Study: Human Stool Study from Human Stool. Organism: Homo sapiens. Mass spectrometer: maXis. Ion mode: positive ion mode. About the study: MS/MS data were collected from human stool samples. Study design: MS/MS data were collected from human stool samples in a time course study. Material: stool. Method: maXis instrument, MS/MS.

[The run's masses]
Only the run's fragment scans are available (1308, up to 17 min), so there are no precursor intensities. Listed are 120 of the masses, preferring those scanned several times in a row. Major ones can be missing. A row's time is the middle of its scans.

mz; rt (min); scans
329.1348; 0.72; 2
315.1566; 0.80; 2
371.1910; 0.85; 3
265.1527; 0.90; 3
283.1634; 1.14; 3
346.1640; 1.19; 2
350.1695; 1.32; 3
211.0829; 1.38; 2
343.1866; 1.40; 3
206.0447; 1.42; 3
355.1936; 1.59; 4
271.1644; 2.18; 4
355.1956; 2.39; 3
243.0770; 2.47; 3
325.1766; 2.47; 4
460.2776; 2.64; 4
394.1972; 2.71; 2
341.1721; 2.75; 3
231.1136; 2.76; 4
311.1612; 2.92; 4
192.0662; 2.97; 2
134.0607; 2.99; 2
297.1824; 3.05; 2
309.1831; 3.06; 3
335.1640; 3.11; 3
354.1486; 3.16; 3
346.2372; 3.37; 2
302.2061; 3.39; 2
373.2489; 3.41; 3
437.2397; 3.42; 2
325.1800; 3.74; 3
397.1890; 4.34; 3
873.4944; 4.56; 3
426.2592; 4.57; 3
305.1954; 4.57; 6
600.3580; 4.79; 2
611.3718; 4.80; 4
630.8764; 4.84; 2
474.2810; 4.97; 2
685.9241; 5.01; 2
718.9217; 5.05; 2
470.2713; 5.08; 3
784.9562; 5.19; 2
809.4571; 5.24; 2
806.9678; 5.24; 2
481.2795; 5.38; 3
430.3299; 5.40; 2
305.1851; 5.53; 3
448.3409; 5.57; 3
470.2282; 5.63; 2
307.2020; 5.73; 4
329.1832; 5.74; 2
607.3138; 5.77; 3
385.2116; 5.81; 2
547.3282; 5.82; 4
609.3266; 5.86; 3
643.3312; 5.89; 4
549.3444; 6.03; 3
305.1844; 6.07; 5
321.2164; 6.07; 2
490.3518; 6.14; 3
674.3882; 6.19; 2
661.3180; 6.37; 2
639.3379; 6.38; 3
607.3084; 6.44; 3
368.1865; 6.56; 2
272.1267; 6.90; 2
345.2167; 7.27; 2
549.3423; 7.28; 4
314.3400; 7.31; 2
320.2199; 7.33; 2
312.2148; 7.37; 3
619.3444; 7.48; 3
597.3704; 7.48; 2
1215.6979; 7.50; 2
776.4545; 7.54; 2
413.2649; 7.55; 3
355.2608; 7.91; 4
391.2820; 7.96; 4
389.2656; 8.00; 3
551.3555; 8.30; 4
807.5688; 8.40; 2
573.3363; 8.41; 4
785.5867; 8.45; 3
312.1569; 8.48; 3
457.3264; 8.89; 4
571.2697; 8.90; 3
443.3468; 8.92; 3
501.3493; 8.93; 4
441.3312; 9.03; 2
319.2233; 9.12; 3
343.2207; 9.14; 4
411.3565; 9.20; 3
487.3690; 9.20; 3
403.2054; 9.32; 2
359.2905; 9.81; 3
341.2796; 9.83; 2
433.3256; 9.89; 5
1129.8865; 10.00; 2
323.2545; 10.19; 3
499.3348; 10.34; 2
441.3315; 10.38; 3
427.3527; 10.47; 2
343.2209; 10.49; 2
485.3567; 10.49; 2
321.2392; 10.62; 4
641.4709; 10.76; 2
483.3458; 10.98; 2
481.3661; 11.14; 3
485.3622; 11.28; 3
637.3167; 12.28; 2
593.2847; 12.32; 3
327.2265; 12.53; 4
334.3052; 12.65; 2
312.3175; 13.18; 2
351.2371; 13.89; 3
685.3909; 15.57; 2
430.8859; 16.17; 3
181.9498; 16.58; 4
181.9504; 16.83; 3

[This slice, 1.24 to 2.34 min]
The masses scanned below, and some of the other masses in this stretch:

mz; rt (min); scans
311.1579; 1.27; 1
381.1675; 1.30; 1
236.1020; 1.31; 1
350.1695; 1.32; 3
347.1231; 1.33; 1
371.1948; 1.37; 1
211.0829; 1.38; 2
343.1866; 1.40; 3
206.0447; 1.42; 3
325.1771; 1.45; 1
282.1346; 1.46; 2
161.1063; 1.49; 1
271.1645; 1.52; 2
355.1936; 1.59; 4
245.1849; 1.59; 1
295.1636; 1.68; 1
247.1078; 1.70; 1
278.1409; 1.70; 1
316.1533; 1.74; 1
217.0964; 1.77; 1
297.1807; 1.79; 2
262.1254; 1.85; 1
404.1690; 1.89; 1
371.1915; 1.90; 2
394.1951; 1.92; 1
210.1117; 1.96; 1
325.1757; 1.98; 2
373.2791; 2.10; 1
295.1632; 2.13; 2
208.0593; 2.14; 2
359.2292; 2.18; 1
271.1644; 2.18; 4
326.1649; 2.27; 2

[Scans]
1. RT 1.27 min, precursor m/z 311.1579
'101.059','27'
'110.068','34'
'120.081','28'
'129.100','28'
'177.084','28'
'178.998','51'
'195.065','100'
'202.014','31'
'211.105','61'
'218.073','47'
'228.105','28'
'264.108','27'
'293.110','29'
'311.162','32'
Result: Formula candidates: C15H23N2O5+, score 0.56. If right, neutral C15H22N2O5, [M+H]+. If C15H23N2O5+: fragment formulas: 211.105 C10H15N2O3+, 195.065 C10H11O4+, 120.081 C8H10N+, 101.059 C5H9O2+.

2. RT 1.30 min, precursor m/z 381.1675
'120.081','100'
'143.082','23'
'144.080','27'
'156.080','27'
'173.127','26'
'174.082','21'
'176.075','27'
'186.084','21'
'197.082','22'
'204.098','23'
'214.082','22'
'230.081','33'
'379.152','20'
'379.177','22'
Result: Low-mass fragments fit 156.080 C11H10N+, 144.080 C10H10N+.

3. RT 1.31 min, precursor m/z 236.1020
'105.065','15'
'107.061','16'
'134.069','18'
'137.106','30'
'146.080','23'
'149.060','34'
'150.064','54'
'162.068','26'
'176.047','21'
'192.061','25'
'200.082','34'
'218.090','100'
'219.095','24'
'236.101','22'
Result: Composition C11H14N3O3+; not identified further. A better scan would help confirm this.

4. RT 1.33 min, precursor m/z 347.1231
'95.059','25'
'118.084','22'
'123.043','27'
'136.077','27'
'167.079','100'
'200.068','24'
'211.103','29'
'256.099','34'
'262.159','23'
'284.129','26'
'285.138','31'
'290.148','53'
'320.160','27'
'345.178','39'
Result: Low-mass fragments fit 95.059 C5H7N2+.

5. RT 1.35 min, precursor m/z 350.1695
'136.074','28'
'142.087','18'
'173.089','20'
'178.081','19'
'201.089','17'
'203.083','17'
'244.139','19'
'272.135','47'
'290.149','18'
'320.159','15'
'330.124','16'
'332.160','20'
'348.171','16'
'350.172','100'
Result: Formula candidates: C17H24N3O5+, score 0.39. Losses from the precursor: H2O to 332.160, CH2O to 320.159, C2H4O2 to 290.149.

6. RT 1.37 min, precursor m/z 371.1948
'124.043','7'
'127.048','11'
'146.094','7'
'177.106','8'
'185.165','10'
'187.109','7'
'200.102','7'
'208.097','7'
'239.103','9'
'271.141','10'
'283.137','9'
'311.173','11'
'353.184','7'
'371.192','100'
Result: Best ion formula, uncertain: C21H27N2O4+.
Peak assignments: 371.192: precursor; 353.184: C21H25N2O3+ loss of H2O; 311.173: C19H23N2O2+ loss of C2H4O2; 271.141: C16H19N2O2+ loss of C5H8O2; 239.103: C11H15N2O4+ loss of C10H12; 208.097: C14H12N2+•; 185.165: C10H21N2O+ loss of C11H6O3; 146.094: C10H12N+

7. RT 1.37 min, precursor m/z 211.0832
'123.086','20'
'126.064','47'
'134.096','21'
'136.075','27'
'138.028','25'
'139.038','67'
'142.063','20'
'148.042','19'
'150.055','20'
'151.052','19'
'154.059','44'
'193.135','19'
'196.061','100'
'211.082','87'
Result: Low-mass fragments fit 136.075 C8H10NO+, 134.096 C9H12N+.

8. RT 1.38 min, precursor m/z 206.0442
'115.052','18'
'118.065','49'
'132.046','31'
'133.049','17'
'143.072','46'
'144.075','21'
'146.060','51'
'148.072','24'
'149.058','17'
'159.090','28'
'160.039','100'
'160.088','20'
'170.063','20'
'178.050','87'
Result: Composition C10H8NO4+; not identified further. Much of the strong signal is not assigned to this ion.

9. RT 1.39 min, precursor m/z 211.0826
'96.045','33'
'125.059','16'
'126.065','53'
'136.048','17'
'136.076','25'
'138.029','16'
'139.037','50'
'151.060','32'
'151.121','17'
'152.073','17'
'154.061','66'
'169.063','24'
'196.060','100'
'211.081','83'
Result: Composition C8H11N4O3+; not identified further. A better scan would help confirm this.

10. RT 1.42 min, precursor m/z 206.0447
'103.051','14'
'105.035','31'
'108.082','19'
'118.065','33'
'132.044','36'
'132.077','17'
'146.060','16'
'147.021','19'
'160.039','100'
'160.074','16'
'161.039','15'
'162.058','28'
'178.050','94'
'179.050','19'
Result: Composition C10H8NO4+; not identified further.
Peak assignments: 178.050: C9H8NO3+ loss of CO; 160.039: C9H6NO2+ loss of CH2O2; 132.044: C8H6NO+ loss of C2H2O3; 118.065: C8H8N+ loss of C2O4
Ranked candidates for C10H7NO4 [M+H]+: xanthurenic acid, O=C(O)c1cc(O)c2cccc(O)c2n1 (0.26); 6-hydroxykynurenic acid, O=C(O)c1cc(=O)c2cc(O)ccc2[nH]1 (0.05); none of these (0.69)

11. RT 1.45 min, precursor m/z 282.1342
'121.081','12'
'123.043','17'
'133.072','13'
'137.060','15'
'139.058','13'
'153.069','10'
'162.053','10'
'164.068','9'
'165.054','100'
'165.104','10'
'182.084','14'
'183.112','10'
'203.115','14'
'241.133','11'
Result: No confident match or formula.

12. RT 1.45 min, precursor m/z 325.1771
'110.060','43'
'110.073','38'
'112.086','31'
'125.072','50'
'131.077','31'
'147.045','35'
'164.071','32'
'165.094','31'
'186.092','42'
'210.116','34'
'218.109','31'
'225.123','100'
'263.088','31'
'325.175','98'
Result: Low-mass fragments fit 110.060 C6H8NO+.

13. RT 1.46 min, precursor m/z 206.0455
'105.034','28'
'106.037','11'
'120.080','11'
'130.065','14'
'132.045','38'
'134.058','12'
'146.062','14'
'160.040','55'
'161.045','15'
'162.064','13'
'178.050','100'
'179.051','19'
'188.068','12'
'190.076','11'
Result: Losses from the precursor: CO to 178.050, CH2O2 to 160.040, C2H2O3 to 132.045. Low-mass fragments fit 130.065 C9H8N+.

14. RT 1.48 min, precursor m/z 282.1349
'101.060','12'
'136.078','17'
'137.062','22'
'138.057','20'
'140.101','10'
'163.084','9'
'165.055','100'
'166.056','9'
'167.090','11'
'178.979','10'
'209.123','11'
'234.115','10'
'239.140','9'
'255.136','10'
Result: Losses from the precursor: C6H10O4 to 136.078. Low-mass fragments fit 101.060 C5H9O2+.

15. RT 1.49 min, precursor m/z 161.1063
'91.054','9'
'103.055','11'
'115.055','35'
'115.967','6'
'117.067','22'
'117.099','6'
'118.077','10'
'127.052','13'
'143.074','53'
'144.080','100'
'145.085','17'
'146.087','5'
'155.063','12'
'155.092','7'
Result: Best ion formula, uncertain: C10H13N2+. A better scan would help confirm this.

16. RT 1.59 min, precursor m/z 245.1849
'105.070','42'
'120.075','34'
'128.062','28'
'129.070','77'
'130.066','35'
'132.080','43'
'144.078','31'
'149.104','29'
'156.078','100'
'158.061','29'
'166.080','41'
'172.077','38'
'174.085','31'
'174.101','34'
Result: Unassigned.

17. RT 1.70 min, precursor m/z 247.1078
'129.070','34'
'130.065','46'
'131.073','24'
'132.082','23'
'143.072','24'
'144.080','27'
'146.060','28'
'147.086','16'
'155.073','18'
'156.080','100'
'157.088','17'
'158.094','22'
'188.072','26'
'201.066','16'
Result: Best ion formula, uncertain: C13H15N2O3+.
Peak assignments: 158.094: C11H12N+ loss of C2H3NO3; 157.088: C11H11N+•; 156.080: C11H10N+ loss of C2H5NO3; 155.073: C11H9N+•; 144.080: C10H10N+ loss of C3H5NO3; 143.072: C10H9N+•; 131.073: C9H9N+•; 130.065: C9H8N+ loss of C4H7NO3

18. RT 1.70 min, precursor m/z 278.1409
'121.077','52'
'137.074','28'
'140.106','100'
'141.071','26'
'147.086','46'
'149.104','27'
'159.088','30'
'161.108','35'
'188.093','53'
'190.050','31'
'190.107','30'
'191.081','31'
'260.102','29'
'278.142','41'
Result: Not annotated.

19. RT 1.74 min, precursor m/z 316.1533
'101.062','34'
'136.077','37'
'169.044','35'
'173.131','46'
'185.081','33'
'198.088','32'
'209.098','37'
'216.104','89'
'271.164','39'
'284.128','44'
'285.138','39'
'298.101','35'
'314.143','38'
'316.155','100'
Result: Best ion formula, uncertain: C18H22NO4+.

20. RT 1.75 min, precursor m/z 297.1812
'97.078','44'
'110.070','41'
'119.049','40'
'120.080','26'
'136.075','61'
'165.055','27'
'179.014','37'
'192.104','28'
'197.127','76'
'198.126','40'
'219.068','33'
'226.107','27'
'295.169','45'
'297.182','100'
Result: Low-mass fragments fit 120.080 C8H10N+.

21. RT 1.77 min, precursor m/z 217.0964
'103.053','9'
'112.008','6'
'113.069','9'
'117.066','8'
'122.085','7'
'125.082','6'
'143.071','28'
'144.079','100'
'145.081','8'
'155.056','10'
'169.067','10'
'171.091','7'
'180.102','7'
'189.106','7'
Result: Likely formula C12H12N2O2 ([M+H]+, ion C12H13N2O2+).
Peak assignments: 171.091: C11H11N2+ loss of CH2O2; 144.079: C10H10N+ loss of C2H3NO2; 143.071: C10H9N+•; 117.066: C4H9N2O2+ loss of C8H4; 113.069: C5H9N2O+ loss of C7H4O; 103.053: C8H7+ loss of C4H6N2O2

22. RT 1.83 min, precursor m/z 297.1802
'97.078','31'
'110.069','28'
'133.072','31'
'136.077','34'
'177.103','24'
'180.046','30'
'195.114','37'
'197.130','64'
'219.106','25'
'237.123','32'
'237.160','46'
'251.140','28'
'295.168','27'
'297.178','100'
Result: Losses from the precursor: C2H6O to 251.140, C2H4O2 to 237.160.

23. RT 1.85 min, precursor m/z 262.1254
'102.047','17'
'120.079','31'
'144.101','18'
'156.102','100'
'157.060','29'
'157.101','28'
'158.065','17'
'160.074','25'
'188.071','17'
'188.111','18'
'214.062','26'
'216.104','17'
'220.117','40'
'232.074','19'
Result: Low-mass fragments fit 157.101 C12H13+, 120.079 C8H10N+.

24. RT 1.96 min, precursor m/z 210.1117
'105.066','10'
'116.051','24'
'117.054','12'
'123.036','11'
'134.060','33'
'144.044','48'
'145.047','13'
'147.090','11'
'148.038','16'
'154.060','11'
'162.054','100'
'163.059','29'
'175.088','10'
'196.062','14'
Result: Likely formula C11H15NO3 ([M+H]+, ion C11H16NO3+).
Peak assignments: 162.054: C9H8NO2+; 148.038: C8H6NO2+; 144.044: C9H6NO+

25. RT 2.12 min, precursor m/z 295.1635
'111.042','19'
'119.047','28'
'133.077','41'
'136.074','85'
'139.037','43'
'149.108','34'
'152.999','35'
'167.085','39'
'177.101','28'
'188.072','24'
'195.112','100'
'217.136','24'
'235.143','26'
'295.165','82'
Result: Best ion formula, uncertain: C15H23N2O4+.

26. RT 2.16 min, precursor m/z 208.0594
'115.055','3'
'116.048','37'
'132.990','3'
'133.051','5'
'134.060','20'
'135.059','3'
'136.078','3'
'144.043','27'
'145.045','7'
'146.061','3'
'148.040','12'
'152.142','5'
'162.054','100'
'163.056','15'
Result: Composition C10H10NO4+; not identified further. A better scan would help confirm this.
Peak assignments: 162.054: C9H8NO2+ loss of CH2O2; 144.043: C9H6NO+ loss of CH2O2 + H2O; 134.060: C8H8NO+ loss of C2H2O3; 116.048: C8H6N+ loss of C2H4O4

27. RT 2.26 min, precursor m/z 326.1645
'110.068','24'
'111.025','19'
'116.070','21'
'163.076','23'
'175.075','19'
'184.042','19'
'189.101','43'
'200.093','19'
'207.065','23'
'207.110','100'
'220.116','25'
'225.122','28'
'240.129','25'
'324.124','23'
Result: Low-mass fragments fit 116.070 C5H10NO2+.

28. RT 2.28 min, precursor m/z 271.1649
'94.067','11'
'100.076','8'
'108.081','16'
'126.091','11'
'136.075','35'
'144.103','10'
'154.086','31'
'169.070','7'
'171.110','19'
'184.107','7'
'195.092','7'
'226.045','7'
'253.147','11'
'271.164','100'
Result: Low-mass fragments fit 154.086 C8H12NO2+, 108.081 C7H10N+, 100.076 C5H10NO+.

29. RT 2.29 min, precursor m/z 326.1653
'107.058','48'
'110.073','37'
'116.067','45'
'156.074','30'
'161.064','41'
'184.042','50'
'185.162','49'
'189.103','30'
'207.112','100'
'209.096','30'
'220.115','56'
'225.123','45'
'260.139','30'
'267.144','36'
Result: No confident match or formula.

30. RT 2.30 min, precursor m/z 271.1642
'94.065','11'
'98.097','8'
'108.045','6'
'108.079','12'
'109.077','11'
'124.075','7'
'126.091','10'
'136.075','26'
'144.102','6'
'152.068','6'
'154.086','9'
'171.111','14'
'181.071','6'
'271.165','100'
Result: Formula candidates: C13H23N2O4+, score 0.14. Low-mass fragments fit 154.086 C8H12NO2+, 144.102 C7H14NO2+, 126.091 C7H12NO+, 124.075 C7H10NO+, 108.079 C7H10N+, 98.097 C6H12N+, 94.065 C6H8N+.

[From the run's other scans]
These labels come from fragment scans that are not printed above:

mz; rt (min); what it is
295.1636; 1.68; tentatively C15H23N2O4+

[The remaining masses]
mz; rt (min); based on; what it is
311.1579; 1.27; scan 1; not assigned
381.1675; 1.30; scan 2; not assigned
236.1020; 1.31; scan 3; probably C11H14N3O3+
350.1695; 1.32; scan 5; not assigned
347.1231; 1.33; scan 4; not assigned
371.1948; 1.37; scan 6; tentatively C21H27N2O4+
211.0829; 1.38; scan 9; probably C8H11N4O3+
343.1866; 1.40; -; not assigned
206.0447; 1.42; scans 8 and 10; probably C10H8NO4+ (the spectrum may be mixed)
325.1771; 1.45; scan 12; not assigned
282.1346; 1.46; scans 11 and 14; not assigned
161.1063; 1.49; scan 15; tentatively C10H13N2+
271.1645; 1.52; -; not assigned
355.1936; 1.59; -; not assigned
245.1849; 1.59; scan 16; not assigned
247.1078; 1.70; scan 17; tentatively C13H15N2O3+
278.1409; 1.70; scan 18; not assigned
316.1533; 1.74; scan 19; tentatively C18H22NO4+
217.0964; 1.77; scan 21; probably C12H12N2O2 [M+H]+
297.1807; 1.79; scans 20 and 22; not assigned
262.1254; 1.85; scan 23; not assigned
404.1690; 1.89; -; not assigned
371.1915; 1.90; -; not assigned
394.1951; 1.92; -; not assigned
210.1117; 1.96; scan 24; probably C11H15NO3 [M+H]+
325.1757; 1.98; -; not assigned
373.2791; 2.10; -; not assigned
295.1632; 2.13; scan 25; tentatively C15H23N2O4+
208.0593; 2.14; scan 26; probably C10H10NO4+
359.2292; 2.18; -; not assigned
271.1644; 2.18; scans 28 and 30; not assigned
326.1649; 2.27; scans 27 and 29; not assigned